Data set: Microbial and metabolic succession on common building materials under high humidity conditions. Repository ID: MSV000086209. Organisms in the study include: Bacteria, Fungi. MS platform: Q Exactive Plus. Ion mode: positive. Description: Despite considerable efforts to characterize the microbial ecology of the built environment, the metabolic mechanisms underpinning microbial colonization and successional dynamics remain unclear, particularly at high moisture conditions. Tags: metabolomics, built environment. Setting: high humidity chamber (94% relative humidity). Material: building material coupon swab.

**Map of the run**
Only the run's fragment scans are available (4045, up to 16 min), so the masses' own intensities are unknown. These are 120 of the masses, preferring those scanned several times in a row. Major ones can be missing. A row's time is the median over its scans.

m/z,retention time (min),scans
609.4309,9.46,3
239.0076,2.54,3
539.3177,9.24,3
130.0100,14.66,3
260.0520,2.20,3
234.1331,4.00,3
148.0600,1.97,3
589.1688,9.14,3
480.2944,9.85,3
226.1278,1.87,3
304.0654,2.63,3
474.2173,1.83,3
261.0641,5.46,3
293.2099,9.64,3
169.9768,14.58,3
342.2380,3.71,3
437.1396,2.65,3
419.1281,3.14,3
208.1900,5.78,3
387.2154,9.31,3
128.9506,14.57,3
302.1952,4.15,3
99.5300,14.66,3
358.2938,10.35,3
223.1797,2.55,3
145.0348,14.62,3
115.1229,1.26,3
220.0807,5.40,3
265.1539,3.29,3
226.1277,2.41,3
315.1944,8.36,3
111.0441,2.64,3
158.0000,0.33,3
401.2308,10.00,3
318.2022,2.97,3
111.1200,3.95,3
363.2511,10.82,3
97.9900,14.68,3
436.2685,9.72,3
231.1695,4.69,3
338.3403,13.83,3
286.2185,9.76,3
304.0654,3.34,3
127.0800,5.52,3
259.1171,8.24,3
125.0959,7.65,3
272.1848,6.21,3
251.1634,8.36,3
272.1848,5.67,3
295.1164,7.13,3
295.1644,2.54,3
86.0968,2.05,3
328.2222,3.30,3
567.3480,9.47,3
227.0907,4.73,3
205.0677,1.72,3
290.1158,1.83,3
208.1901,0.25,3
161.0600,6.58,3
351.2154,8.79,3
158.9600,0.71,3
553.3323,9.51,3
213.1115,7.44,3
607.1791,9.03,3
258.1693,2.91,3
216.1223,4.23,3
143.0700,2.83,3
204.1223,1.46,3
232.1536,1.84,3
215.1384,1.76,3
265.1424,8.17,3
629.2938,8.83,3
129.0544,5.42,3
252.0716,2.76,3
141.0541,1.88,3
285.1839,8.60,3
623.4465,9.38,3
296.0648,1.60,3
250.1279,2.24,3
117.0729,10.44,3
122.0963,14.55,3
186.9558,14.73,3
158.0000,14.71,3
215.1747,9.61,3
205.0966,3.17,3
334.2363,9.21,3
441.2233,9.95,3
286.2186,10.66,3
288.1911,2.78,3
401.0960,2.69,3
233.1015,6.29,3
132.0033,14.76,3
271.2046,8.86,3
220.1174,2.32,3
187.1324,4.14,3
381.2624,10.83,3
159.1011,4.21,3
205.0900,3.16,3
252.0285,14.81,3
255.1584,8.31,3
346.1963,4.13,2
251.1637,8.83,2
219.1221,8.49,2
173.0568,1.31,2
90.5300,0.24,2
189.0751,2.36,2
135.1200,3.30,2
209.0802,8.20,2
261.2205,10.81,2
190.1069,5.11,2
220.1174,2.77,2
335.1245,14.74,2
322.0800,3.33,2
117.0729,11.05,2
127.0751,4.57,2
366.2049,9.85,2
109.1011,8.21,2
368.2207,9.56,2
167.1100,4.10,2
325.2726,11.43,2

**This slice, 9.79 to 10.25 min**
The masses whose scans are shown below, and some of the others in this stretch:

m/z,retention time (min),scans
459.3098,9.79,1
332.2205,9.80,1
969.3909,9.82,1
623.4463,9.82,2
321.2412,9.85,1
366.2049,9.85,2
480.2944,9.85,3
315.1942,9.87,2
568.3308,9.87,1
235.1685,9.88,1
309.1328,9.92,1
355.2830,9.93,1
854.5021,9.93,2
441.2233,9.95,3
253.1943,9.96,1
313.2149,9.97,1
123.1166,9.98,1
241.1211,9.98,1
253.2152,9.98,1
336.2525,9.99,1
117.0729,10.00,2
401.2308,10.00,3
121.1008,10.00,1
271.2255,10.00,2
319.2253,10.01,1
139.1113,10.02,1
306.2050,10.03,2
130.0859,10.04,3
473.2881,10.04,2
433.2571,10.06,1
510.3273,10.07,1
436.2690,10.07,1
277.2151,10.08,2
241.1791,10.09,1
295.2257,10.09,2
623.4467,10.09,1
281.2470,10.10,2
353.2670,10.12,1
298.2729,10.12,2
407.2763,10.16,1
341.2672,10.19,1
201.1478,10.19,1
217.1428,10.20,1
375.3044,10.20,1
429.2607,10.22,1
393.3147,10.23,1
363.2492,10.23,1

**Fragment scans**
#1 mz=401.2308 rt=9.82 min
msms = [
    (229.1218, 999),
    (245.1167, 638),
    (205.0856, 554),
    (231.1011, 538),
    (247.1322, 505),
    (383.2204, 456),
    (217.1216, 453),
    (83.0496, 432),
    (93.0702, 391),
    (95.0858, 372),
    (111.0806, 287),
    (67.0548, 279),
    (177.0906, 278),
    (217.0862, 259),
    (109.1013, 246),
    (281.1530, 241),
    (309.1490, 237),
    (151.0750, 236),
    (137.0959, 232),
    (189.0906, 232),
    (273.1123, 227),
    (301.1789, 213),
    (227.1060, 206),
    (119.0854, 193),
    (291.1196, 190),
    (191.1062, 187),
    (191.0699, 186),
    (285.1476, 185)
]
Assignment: Ion formula C24H33O5+; adduct and structure open.
Assigned peaks: m/z 383.2204 C24H31O4+ loss of H2O | m/z 301.1789 C19H25O3+ | m/z 285.1476 C18H21O3+ | m/z 281.1530 C19H21O2+ | m/z 273.1123 C16H17O4+ | m/z 247.1322 C15H19O3+ | m/z 245.1167 C15H17O3+ | m/z 231.1011 C14H15O3+ | m/z 229.1218 C15H17O2+ | m/z 227.1060 C15H15O2+ | m/z 217.1216 C14H17O2+ | m/z 217.0862 C13H13O3+ | m/z 205.0856 C12H13O3+ | m/z 191.1062 C12H15O2+ | m/z 191.0699 C11H11O3+ | m/z 189.0906 C12H13O2+ | m/z 177.0906 C11H13O2+ | m/z 151.0750 C9H11O2+ | m/z 137.0959 C9H13O+ | m/z 119.0854 C9H11+ | m/z 111.0806 C7H11O+ | m/z 109.1013 C8H13+ | m/z 95.0858 C7H11+ | m/z 93.0702 C7H9+ | m/z 83.0496 C5H7O+ | m/z 67.0548 C5H7+

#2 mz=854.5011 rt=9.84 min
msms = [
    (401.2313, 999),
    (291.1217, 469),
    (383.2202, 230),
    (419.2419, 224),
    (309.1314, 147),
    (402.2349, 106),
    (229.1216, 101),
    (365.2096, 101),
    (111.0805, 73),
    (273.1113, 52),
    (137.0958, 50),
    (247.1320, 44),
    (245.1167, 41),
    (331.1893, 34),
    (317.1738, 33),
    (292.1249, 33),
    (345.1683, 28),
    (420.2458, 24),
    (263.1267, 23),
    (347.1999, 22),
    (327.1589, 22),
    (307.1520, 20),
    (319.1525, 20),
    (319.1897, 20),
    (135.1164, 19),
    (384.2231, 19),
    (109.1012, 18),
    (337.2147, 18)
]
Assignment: C48H72NO12+; most likely C24H34O6 as [2M+NH4]+. No structure assigned. Another ion of the same compound would help confirm this.
Assigned peaks: m/z 419.2419 C24H35O6+ | m/z 401.2313 C24H33O5+ | m/z 383.2202 C24H31O4+ | m/z 365.2096 C24H29O3+ | m/z 291.1217 C16H19O5+ | m/z 273.1113 C16H17O4+ | m/z 247.1320 C15H19O3+ | m/z 245.1167 C15H17O3+ | m/z 229.1216 C15H17O2+ | m/z 137.0958 C9H13O+ | m/z 111.0805 C7H11O+

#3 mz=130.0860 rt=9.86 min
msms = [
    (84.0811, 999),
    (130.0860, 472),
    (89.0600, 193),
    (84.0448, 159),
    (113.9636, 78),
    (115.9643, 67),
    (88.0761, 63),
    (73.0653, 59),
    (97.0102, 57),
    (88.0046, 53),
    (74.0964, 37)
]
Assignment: C6H12NO2+; most likely C6H11NO2 as [M+H]+. No structure assigned. Class: Carboxylic acids and derivatives.
Assigned peaks: m/z 130.0860 precursor | m/z 89.0600 C4H9O2+ loss of C2H3N | m/z 88.0761 C4H10NO+ loss of C2H2O | m/z 84.0811 C5H10N+ loss of CH2O2 | m/z 84.0448 C4H6NO+ loss of C2H6O | m/z 73.0653 C4H9O+ loss of C2H3NO
Candidates for C6H11NO2 [M+H]+, with the chance of each: Pipecolic acid, O=C(O)C1CCCCN1 (0.15) | cycloleucine, NC1(C(=O)O)CCCC1 (0.07) | something else (0.78)

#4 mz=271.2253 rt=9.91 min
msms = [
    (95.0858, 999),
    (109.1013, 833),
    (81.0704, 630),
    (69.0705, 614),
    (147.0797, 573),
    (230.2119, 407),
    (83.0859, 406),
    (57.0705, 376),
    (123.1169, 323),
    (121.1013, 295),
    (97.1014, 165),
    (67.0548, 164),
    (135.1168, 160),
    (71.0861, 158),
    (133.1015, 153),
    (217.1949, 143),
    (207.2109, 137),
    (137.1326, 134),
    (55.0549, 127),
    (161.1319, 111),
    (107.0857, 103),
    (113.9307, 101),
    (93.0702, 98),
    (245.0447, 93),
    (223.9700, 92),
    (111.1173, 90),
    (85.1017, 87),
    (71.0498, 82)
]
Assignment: Ion formula C16H31O3+; adduct and structure open.
Assigned peaks: m/z 217.1949 C16H25+ loss of 3 H2O | m/z 207.2109 C15H27+ loss of CH2O2 + H2O | m/z 137.1326 C10H17+ | m/z 135.1168 C10H15+ | m/z 133.1015 C10H13+ | m/z 123.1169 C9H15+ | m/z 121.1013 C9H13+ | m/z 111.1173 C8H15+ | m/z 109.1013 C8H13+ | m/z 107.0857 C8H11+ | m/z 97.1014 C7H13+ | m/z 95.0858 C7H11+ | m/z 93.0702 C7H9+ | m/z 85.1017 C6H13+ | m/z 83.0859 C6H11+ | m/z 81.0704 C6H9+ | m/z 71.0861 C5H11+ | m/z 71.0498 C4H7O+ | m/z 69.0705 C5H9+ | m/z 67.0548 C5H7+ | m/z 57.0705 C4H9+ | m/z 55.0549 C4H7+
Candidates for C16H30O3 [M+H]+, with the chance of each: 9-Oxohexadecanoic acid, CCCCCCCC(=O)CCCCCCCC(=O)O (0.24) | 10-keto palmitic acid, CCCCCCC(=O)CCCCCCCCC(=O)O (0.05) | something else (0.71)

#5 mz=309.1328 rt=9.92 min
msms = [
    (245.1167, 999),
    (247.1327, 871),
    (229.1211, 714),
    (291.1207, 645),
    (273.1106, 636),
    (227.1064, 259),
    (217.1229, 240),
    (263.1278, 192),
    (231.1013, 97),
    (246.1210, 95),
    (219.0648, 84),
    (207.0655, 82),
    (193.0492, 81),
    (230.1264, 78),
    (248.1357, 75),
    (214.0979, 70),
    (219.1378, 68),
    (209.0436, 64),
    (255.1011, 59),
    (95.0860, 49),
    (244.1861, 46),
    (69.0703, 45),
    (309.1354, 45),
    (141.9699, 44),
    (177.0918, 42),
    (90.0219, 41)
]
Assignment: Ion formula C16H21O6+; adduct and structure open.
Assigned peaks: m/z 309.1354 precursor | m/z 263.1278 C15H19O4+ loss of CH2O2 | m/z 255.1011 C16H15O3+ loss of 3 H2O | m/z 247.1327 C15H19O3+ loss of CH2O3 | m/z 245.1167 C15H17O3+ loss of CH2O2 + H2O | m/z 231.1013 C14H15O3+ loss of C2H6O3 | m/z 227.1064 C15H15O2+ | m/z 219.1378 C14H19O2+ loss of C2H2O4 | m/z 219.0648 C12H11O4+ loss of C4H10O2 | m/z 217.1229 C14H17O2+ loss of C2H4O4 | m/z 209.0436 C10H9O5+ | m/z 207.0655 C11H11O4+ | m/z 193.0492 C10H9O4+ | m/z 177.0918 C11H13O2+ | m/z 95.0860 C7H11+ | m/z 69.0703 C5H9+

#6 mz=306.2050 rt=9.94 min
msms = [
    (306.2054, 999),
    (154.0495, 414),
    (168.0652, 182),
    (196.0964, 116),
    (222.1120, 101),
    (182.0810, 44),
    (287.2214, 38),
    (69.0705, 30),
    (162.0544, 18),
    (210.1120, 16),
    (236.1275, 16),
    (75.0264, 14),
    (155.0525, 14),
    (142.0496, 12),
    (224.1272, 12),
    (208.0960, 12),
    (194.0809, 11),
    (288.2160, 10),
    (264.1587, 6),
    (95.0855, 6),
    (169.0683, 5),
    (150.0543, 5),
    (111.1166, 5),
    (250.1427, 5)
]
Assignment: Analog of 2-hydroxy-6,6a,8,10-tetramethyl-6,7,8,9,10,10a-hexahydroisochromeno[4,3-c]pyridin-1-one (CC1CC(C)C2c3c(ccn(O)c3=O)OC(C)C2(C)C1); mass difference +28.0313, +C2H4. Ion C18H28NO3+, neutral C18H27NO3. The scaffold is a hypothesis.
Assigned peaks: m/z 306.2054 precursor | m/z 250.1427 C14H20NO3+ loss of C4H8 | m/z 236.1275 C13H18NO3+ loss of C5H10 | m/z 224.1272 C12H18NO3+ loss of C6H10 | m/z 222.1120 C12H16NO3+ loss of C6H12 | m/z 210.1120 C11H16NO3+ loss of C7H12 | m/z 208.0960 C11H14NO3+ loss of C7H14 | m/z 196.0964 C10H14NO3+ | m/z 194.0809 C10H12NO3+ | m/z 182.0810 C9H12NO3+ | m/z 168.0652 C8H10NO3+ | m/z 162.0544 C9H8NO2+ | m/z 154.0495 C7H8NO3+ | m/z 150.0543 C8H8NO2+

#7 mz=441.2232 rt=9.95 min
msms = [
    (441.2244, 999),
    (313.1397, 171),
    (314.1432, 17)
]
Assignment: C24H34NaO6+; most likely C24H34O6 as [M+Na]+. No structure assigned. Another ion of the same compound would help confirm this.
Assigned peaks: m/z 441.2244 precursor | m/z 313.1397 C17H22NaO4+

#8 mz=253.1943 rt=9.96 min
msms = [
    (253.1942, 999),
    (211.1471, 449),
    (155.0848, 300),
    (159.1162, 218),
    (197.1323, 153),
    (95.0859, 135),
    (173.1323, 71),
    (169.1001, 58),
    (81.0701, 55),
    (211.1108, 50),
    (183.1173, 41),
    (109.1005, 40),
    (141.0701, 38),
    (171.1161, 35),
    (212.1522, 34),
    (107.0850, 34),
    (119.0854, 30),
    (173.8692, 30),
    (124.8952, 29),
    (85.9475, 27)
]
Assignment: Ion formula C19H25+; adduct and structure open. Possibly formed in the source.
Assigned peaks: m/z 253.1942 precursor | m/z 197.1323 C15H17+ loss of C4H8 | m/z 183.1173 C14H15+ loss of C5H10 | m/z 173.1323 C13H17+ loss of C6H8 | m/z 171.1161 C13H15+ loss of C6H10 | m/z 159.1162 C12H15+ loss of C7H10 | m/z 155.0848 C12H11+ loss of C7H14 | m/z 141.0701 C11H9+ | m/z 119.0854 C9H11+ | m/z 109.1005 C8H13+ | m/z 107.0850 C8H11+ | m/z 95.0859 C7H11+ | m/z 81.0701 C6H9+

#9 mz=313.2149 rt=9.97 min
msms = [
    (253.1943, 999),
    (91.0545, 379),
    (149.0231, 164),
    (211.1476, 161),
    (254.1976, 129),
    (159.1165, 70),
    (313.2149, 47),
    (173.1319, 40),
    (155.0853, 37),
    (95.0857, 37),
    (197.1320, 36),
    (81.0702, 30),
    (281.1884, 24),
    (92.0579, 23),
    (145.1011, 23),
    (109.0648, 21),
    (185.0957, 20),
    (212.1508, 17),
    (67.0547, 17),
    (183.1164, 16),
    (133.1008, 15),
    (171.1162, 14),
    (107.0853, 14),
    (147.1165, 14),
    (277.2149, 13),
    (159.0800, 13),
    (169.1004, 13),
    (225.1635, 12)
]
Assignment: Tentative composition C21H29O2+.
Assigned peaks: m/z 313.2149 precursor | m/z 253.1943 C19H25+ loss of C2H4O2 | m/z 211.1476 C16H19+ | m/z 159.1165 C12H15+ | m/z 91.0545 C7H7+

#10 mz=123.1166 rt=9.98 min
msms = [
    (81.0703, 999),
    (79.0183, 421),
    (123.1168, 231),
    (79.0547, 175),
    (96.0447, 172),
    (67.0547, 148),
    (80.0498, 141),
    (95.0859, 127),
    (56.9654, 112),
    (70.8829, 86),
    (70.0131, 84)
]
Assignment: Ion formula C9H15+; adduct and structure open.
Assigned peaks: m/z 123.1168 precursor | m/z 95.0859 C7H11+ loss of C2H4 | m/z 81.0703 C6H9+ loss of C3H6 | m/z 79.0547 C6H7+ loss of C3H8 | m/z 67.0547 C5H7+ loss of C4H8

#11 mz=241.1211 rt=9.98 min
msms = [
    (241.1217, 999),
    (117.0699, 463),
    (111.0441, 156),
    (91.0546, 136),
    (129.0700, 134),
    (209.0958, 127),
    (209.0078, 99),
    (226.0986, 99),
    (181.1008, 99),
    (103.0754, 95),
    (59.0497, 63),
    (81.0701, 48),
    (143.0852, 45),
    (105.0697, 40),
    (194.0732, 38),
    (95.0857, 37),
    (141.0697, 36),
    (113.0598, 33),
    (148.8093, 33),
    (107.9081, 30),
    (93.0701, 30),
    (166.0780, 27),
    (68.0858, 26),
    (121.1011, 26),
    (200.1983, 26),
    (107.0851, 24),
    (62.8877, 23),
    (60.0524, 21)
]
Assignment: Ion formula C16H17O2+; adduct and structure open.
Assigned peaks: m/z 241.1217 precursor | m/z 226.0986 C15H14O2+• | m/z 209.0958 C15H13O+ loss of CH4O | m/z 181.1008 C14H13+ loss of C2H4O2 | m/z 143.0852 C11H11+ loss of C5H6O2 | m/z 141.0697 C11H9+ | m/z 129.0700 C10H9+ | m/z 121.1011 C9H13+ | m/z 117.0699 C9H9+ | m/z 113.0598 C6H9O2+ | m/z 111.0441 C6H7O2+ | m/z 107.0851 C8H11+ | m/z 105.0697 C8H9+ | m/z 103.0754 C5H11O2+ | m/z 95.0857 C7H11+ | m/z 93.0701 C7H9+ | m/z 91.0546 C7H7+ | m/z 81.0701 C6H9+ | m/z 59.0497 C3H7O+

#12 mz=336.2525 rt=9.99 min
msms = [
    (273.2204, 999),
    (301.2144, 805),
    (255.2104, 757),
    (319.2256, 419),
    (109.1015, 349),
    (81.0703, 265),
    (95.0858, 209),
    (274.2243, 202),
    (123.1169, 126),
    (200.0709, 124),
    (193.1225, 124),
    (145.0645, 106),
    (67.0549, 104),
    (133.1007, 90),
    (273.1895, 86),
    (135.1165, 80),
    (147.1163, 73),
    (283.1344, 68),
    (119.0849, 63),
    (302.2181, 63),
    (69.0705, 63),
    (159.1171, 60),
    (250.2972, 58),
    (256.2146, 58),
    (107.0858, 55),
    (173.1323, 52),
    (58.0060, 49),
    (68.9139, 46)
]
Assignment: C20H34NO3+; most likely C20H30O3 as [M+NH4]+. No structure assigned.
Assigned peaks: m/z 319.2256 C20H31O3+ loss of NH3 | m/z 273.2204 C19H29O+ loss of CH5NO2 | m/z 255.2104 C19H27+ | m/z 193.1225 C12H17O2+ | m/z 173.1323 C13H17+ | m/z 159.1171 C12H15+ | m/z 147.1163 C11H15+ | m/z 145.0645 C10H9O+ | m/z 135.1165 C10H15+ | m/z 133.1007 C10H13+ | m/z 123.1169 C9H15+ | m/z 119.0849 C9H11+ | m/z 109.1015 C8H13+ | m/z 107.0858 C8H11+ | m/z 95.0858 C7H11+ | m/z 81.0703 C6H9+ | m/z 69.0705 C5H9+ | m/z 67.0549 C5H7+
Candidates for C20H30O3 [M+NH4]+, with the chance of each: Isosteviol, CC12CCC3C(CCC4C(C)(C(=O)O)CCCC34C)(CC1=O)C2 (0.35) | CC(C)C1=CC2(O)CCC3C(C)(C)CCCC34C(=O)OC24CC1 (0.05) | something else (0.60)

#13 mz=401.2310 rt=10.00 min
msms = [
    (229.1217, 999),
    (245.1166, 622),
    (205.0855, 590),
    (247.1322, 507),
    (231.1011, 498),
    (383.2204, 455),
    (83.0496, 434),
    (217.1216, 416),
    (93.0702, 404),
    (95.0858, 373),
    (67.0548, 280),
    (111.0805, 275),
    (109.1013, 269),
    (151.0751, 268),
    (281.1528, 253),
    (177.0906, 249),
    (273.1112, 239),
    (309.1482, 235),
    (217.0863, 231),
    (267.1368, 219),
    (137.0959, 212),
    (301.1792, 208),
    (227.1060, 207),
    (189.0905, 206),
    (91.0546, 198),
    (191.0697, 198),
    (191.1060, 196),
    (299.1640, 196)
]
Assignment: Comes out with scan 2, and the two masses fit one molecule, C24H34O6, as [2M+NH4]+ there and [M+H-H2O]+ here. So this ion is probably C24H33O5+.
Assigned peaks: m/z 383.2204 C24H31O4+ loss of H2O | m/z 301.1792 C19H25O3+ | m/z 299.1640 C19H23O3+ | m/z 281.1528 C19H21O2+ | m/z 273.1112 C16H17O4+ | m/z 267.1368 C18H19O2+ | m/z 247.1322 C15H19O3+ | m/z 245.1166 C15H17O3+ | m/z 231.1011 C14H15O3+ | m/z 229.1217 C15H17O2+ | m/z 227.1060 C15H15O2+ | m/z 217.1216 C14H17O2+ | m/z 217.0863 C13H13O3+ | m/z 205.0855 C12H13O3+ | m/z 191.1060 C12H15O2+ | m/z 191.0697 C11H11O3+ | m/z 189.0905 C12H13O2+ | m/z 177.0906 C11H13O2+ | m/z 151.0751 C9H11O2+ | m/z 137.0959 C9H13O+ | m/z 111.0805 C7H11O+ | m/z 109.1013 C8H13+ | m/z 95.0858 C7H11+ | m/z 93.0702 C7H9+ | m/z 91.0546 C7H7+ | m/z 83.0496 C5H7O+ | m/z 67.0548 C5H7+

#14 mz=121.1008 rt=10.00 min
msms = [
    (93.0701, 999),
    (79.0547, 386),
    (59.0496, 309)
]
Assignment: Ion formula C9H13+; adduct and structure open.
Assigned peaks: m/z 93.0701 C7H9+ loss of C2H4 | m/z 79.0547 C6H7+ loss of C3H6
Candidates for C9H14O [M+H-H2O]+, with the chance of each: 2-methylocta-3,5,7-trien-2-ol, C=CC=CC=CC(C)(C)O (0.06) | CC(=O)C1CC=C(C)CC1 (0.05) | something else (0.89)

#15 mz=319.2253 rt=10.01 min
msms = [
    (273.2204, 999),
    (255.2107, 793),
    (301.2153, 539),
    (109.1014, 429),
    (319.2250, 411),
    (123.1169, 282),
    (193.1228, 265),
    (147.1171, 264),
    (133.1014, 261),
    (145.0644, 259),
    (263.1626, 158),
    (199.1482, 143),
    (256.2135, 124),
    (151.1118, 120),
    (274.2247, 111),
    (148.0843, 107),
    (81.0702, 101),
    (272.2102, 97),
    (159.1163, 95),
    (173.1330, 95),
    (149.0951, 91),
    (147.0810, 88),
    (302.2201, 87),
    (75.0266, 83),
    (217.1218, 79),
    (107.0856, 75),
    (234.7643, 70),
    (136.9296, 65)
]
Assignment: Elutes with scan 12, and together they fit one molecule, C20H30O3, as [M+NH4]+ there and [M+H]+ here. So this ion is probably C20H31O3+.
Assigned peaks: m/z 319.2250 precursor | m/z 301.2153 C20H29O2+ loss of H2O | m/z 273.2204 C19H29O+ loss of CH2O2 | m/z 255.2107 C19H27+ loss of CH2O2 + H2O | m/z 217.1218 C14H17O2+ | m/z 199.1482 C15H19+ | m/z 193.1228 C12H17O2+ | m/z 173.1330 C13H17+ | m/z 159.1163 C12H15+ | m/z 151.1118 C10H15O+ | m/z 147.1171 C11H15+ | m/z 147.0810 C10H11O+ | m/z 145.0644 C10H9O+ | m/z 133.1014 C10H13+ | m/z 123.1169 C9H15+ | m/z 109.1014 C8H13+ | m/z 107.0856 C8H11+ | m/z 81.0702 C6H9+

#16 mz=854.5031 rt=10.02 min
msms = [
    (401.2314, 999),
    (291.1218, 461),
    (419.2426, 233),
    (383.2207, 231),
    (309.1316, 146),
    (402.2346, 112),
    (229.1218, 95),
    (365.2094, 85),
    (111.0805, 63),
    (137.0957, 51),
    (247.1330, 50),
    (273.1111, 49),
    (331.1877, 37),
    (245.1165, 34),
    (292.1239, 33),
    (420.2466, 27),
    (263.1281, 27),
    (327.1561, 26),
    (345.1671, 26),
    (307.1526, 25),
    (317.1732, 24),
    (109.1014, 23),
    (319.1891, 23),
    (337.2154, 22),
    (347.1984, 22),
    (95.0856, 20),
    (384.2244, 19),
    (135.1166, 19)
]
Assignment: C48H72NO12+; most likely C24H34O6 as [2M+NH4]+. No structure assigned. Another ion of the same compound would help confirm this.
Assigned peaks: m/z 419.2426 C24H35O6+ | m/z 401.2314 C24H33O5+ | m/z 383.2207 C24H31O4+ | m/z 365.2094 C24H29O3+ | m/z 291.1218 C16H19O5+ | m/z 273.1111 C16H17O4+ | m/z 247.1330 C15H19O3+ | m/z 229.1218 C15H17O2+ | m/z 137.0957 C9H13O+ | m/z 111.0805 C7H11O+

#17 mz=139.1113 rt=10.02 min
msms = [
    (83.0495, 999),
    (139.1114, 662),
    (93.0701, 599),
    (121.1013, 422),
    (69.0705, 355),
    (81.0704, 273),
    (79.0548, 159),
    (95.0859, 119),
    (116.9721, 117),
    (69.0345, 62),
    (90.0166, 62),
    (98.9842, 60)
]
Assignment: Ion formula C9H15O+; adduct and structure open.
Assigned peaks: m/z 139.1114 precursor | m/z 121.1013 C9H13+ loss of H2O | m/z 95.0859 C7H11+ loss of C2H4O | m/z 93.0701 C7H9+ loss of C2H6O | m/z 83.0495 C5H7O+ loss of C4H8 | m/z 81.0704 C6H9+ loss of C3H6O | m/z 79.0548 C6H7+ loss of C3H8O | m/z 69.0705 C5H9+ loss of C4H6O | m/z 69.0345 C4H5O+ loss of C5H10
Candidates for C9H14O [M+H]+, with the chance of each: 2,4-Nonadienal, CCCCC=CC=CC=O (0.15) | Isophorone, CC1=CC(=O)CC(C)(C)C1 (0.10) | CC(C)C1C=CC(=O)CC1 (0.04) | something else (0.71)

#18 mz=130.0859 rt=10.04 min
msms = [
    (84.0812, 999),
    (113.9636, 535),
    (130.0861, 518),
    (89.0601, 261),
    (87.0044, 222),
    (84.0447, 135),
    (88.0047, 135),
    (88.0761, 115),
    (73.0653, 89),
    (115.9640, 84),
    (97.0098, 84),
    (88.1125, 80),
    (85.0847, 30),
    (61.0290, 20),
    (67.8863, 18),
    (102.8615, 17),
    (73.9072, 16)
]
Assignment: C6H12NO2+; most likely C6H11NO2 as [M+H]+. No structure assigned.
Assigned peaks: m/z 130.0861 precursor | m/z 89.0601 C4H9O2+ loss of C2H3N | m/z 88.0761 C4H10NO+ loss of C2H2O | m/z 84.0812 C5H10N+ loss of CH2O2 | m/z 84.0447 C4H6NO+ loss of C2H6O | m/z 73.0653 C4H9O+ loss of C2H3NO
Candidates for C6H11NO2 [M+H]+, with the chance of each: Pipecolic acid, O=C(O)C1CCCCN1 (0.19) | cycloleucine, NC1(C(=O)O)CCCC1 (0.07) | N-Methyl-L-proline, CN1CCCC1C(=O)O (0.04) | 2-iminohexanoic acid, CCCCC(=N)C(=O)O (0.04) | something else (0.66)

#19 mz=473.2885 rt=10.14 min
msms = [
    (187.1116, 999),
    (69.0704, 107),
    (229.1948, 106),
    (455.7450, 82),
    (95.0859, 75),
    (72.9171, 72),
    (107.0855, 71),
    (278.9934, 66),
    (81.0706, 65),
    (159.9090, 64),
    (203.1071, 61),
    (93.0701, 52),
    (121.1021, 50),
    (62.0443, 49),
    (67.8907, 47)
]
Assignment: Ion formula C28H41O6+; adduct and structure open.
Assigned peaks: m/z 229.1948 C17H25+ | m/z 203.1071 C13H15O2+ | m/z 187.1116 C13H15O+ | m/z 121.1021 C9H13+ | m/z 107.0855 C8H11+ | m/z 95.0859 C7H11+ | m/z 93.0701 C7H9+ | m/z 81.0706 C6H9+ | m/z 69.0704 C5H9+

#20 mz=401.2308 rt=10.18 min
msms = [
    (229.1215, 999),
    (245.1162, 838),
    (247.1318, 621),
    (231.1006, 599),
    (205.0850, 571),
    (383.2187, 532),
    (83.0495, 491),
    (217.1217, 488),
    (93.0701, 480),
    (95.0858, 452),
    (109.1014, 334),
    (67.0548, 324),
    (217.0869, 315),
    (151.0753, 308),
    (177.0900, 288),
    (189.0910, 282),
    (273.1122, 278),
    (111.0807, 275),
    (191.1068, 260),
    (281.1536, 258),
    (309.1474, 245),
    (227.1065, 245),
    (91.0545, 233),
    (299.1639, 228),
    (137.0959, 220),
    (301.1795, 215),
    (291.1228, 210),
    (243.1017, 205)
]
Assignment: This mass peaks at the same time as that of scan 2, and the two masses fit one molecule, C24H34O6, as [2M+NH4]+ there and [M+H-H2O]+ here. The ion is then C24H33O5+.
Assigned peaks: m/z 301.1795 C19H25O3+ | m/z 299.1639 C19H23O3+ | m/z 291.1228 C16H19O5+ | m/z 281.1536 C19H21O2+ | m/z 273.1122 C16H17O4+ | m/z 247.1318 C15H19O3+ | m/z 245.1162 C15H17O3+ | m/z 243.1017 C15H15O3+ | m/z 231.1006 C14H15O3+ | m/z 229.1215 C15H17O2+ | m/z 227.1065 C15H15O2+ | m/z 217.1217 C14H17O2+ | m/z 217.0869 C13H13O3+ | m/z 205.0850 C12H13O3+ | m/z 191.1068 C12H15O2+ | m/z 189.0910 C12H13O2+ | m/z 151.0753 C9H11O2+ | m/z 137.0959 C9H13O+ | m/z 111.0807 C7H11O+ | m/z 109.1014 C8H13+ | m/z 95.0858 C7H11+ | m/z 93.0701 C7H9+ | m/z 91.0545 C7H7+ | m/z 83.0495 C5H7O+ | m/z 67.0548 C5H7+

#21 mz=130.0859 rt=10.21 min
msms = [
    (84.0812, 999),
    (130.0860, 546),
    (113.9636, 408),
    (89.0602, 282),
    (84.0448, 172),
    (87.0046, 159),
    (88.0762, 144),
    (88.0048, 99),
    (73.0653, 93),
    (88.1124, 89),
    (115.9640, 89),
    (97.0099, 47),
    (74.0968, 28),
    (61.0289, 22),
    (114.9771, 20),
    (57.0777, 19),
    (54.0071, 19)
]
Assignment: C6H12NO2+; most likely C6H11NO2 as [M+H]+. No structure assigned.
Assigned peaks: m/z 130.0860 precursor | m/z 89.0602 C4H9O2+ loss of C2H3N | m/z 88.0762 C4H10NO+ loss of C2H2O | m/z 84.0812 C5H10N+ loss of CH2O2 | m/z 84.0448 C4H6NO+ loss of C2H6O | m/z 73.0653 C4H9O+ loss of C2H3NO
Candidates for C6H11NO2 [M+H]+, with the chance of each: Pipecolic acid, O=C(O)C1CCCCN1 (0.19) | cycloleucine, NC1(C(=O)O)CCCC1 (0.07) | N-Methyl-L-proline, CN1CCCC1C(=O)O (0.04) | 2-iminohexanoic acid, CCCCC(=N)C(=O)O (0.04) | something else (0.66)

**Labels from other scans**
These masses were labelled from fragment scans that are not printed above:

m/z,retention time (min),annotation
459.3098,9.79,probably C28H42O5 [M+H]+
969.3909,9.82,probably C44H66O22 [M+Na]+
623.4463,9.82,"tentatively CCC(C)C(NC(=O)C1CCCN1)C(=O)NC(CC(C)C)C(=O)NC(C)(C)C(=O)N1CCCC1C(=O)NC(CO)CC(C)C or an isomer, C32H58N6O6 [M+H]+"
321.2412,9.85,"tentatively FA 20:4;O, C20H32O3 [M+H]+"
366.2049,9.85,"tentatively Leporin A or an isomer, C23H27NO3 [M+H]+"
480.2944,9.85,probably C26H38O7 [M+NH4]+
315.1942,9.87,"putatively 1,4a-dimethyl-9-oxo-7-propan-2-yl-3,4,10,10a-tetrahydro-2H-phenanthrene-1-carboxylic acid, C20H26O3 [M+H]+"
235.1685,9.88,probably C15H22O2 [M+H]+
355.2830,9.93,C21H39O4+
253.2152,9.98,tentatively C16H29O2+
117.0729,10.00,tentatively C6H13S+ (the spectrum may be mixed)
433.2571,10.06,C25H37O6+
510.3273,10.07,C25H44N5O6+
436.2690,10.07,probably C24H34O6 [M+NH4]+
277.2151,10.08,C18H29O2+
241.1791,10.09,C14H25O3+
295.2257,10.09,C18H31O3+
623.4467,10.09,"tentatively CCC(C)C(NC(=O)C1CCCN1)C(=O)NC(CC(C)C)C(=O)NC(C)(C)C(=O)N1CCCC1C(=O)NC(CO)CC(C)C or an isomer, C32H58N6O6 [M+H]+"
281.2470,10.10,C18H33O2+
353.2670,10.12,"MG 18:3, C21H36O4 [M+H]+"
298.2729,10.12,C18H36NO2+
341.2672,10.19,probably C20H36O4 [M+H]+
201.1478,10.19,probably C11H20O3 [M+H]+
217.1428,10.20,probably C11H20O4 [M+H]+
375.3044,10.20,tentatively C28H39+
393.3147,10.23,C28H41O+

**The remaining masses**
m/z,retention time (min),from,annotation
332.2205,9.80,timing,probably [M+NH4]+ of the molecule that gives 315.1942 (C20H26O3)
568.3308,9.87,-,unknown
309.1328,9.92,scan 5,C16H21O6+
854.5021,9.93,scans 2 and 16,probably C24H34O6 [2M+NH4]+
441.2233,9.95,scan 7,probably C24H34O6 [M+Na]+
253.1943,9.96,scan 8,C19H25+
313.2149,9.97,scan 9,tentatively C21H29O2+
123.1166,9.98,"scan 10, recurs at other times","C9H15+ (perhaps background, or a peak's tail)"
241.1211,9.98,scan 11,C16H17O2+
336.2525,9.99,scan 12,probably C20H30O3 [M+NH4]+
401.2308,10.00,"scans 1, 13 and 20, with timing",probably [M+H-H2O]+ of the molecule that gives 436.2690 (C24H34O6)
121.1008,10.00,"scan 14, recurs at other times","C9H13+ (perhaps background, or a peak's tail)"
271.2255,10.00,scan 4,C16H31O3+
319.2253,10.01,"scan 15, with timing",probably [M+H]+ of the molecule that gives 336.2525 (C20H30O3)
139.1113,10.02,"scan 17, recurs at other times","C9H15O+ (perhaps background, or a peak's tail)"
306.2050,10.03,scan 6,C18H28NO3+
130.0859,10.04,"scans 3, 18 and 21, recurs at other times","probably C6H11NO2 [M+H]+ (perhaps background, or a peak's tail)"
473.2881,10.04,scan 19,C28H41O6+
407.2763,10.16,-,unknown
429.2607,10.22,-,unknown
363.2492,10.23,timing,probably [M+Na]+ of the molecule that gives 341.2672 (C20H36O4)

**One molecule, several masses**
- At 9.87 min, 2 masses probably come from one molecule, putatively 1,4a-dimethyl-9-oxo-7-propan-2-yl-3,4,10,10a-tetrahydro-2H-phenanthrene-1-carboxylic acid (C20H26O3): 315.1942 [M+H]+ and 332.2205 [M+NH4]+.
- At 9.99 min, 2 masses probably come from one molecule, C20H30O3: 336.2525 [M+NH4]+ and 319.2253 [M+H]+.
- At 10.07 min, 2 masses probably come from one molecule, C24H34O6: 436.2690 [M+NH4]+ and 401.2308 [M+H-H2O]+.
- At 10.19 min, 2 masses probably come from one molecule, C20H36O4: 341.2672 [M+H]+ and 363.2492 [M+Na]+.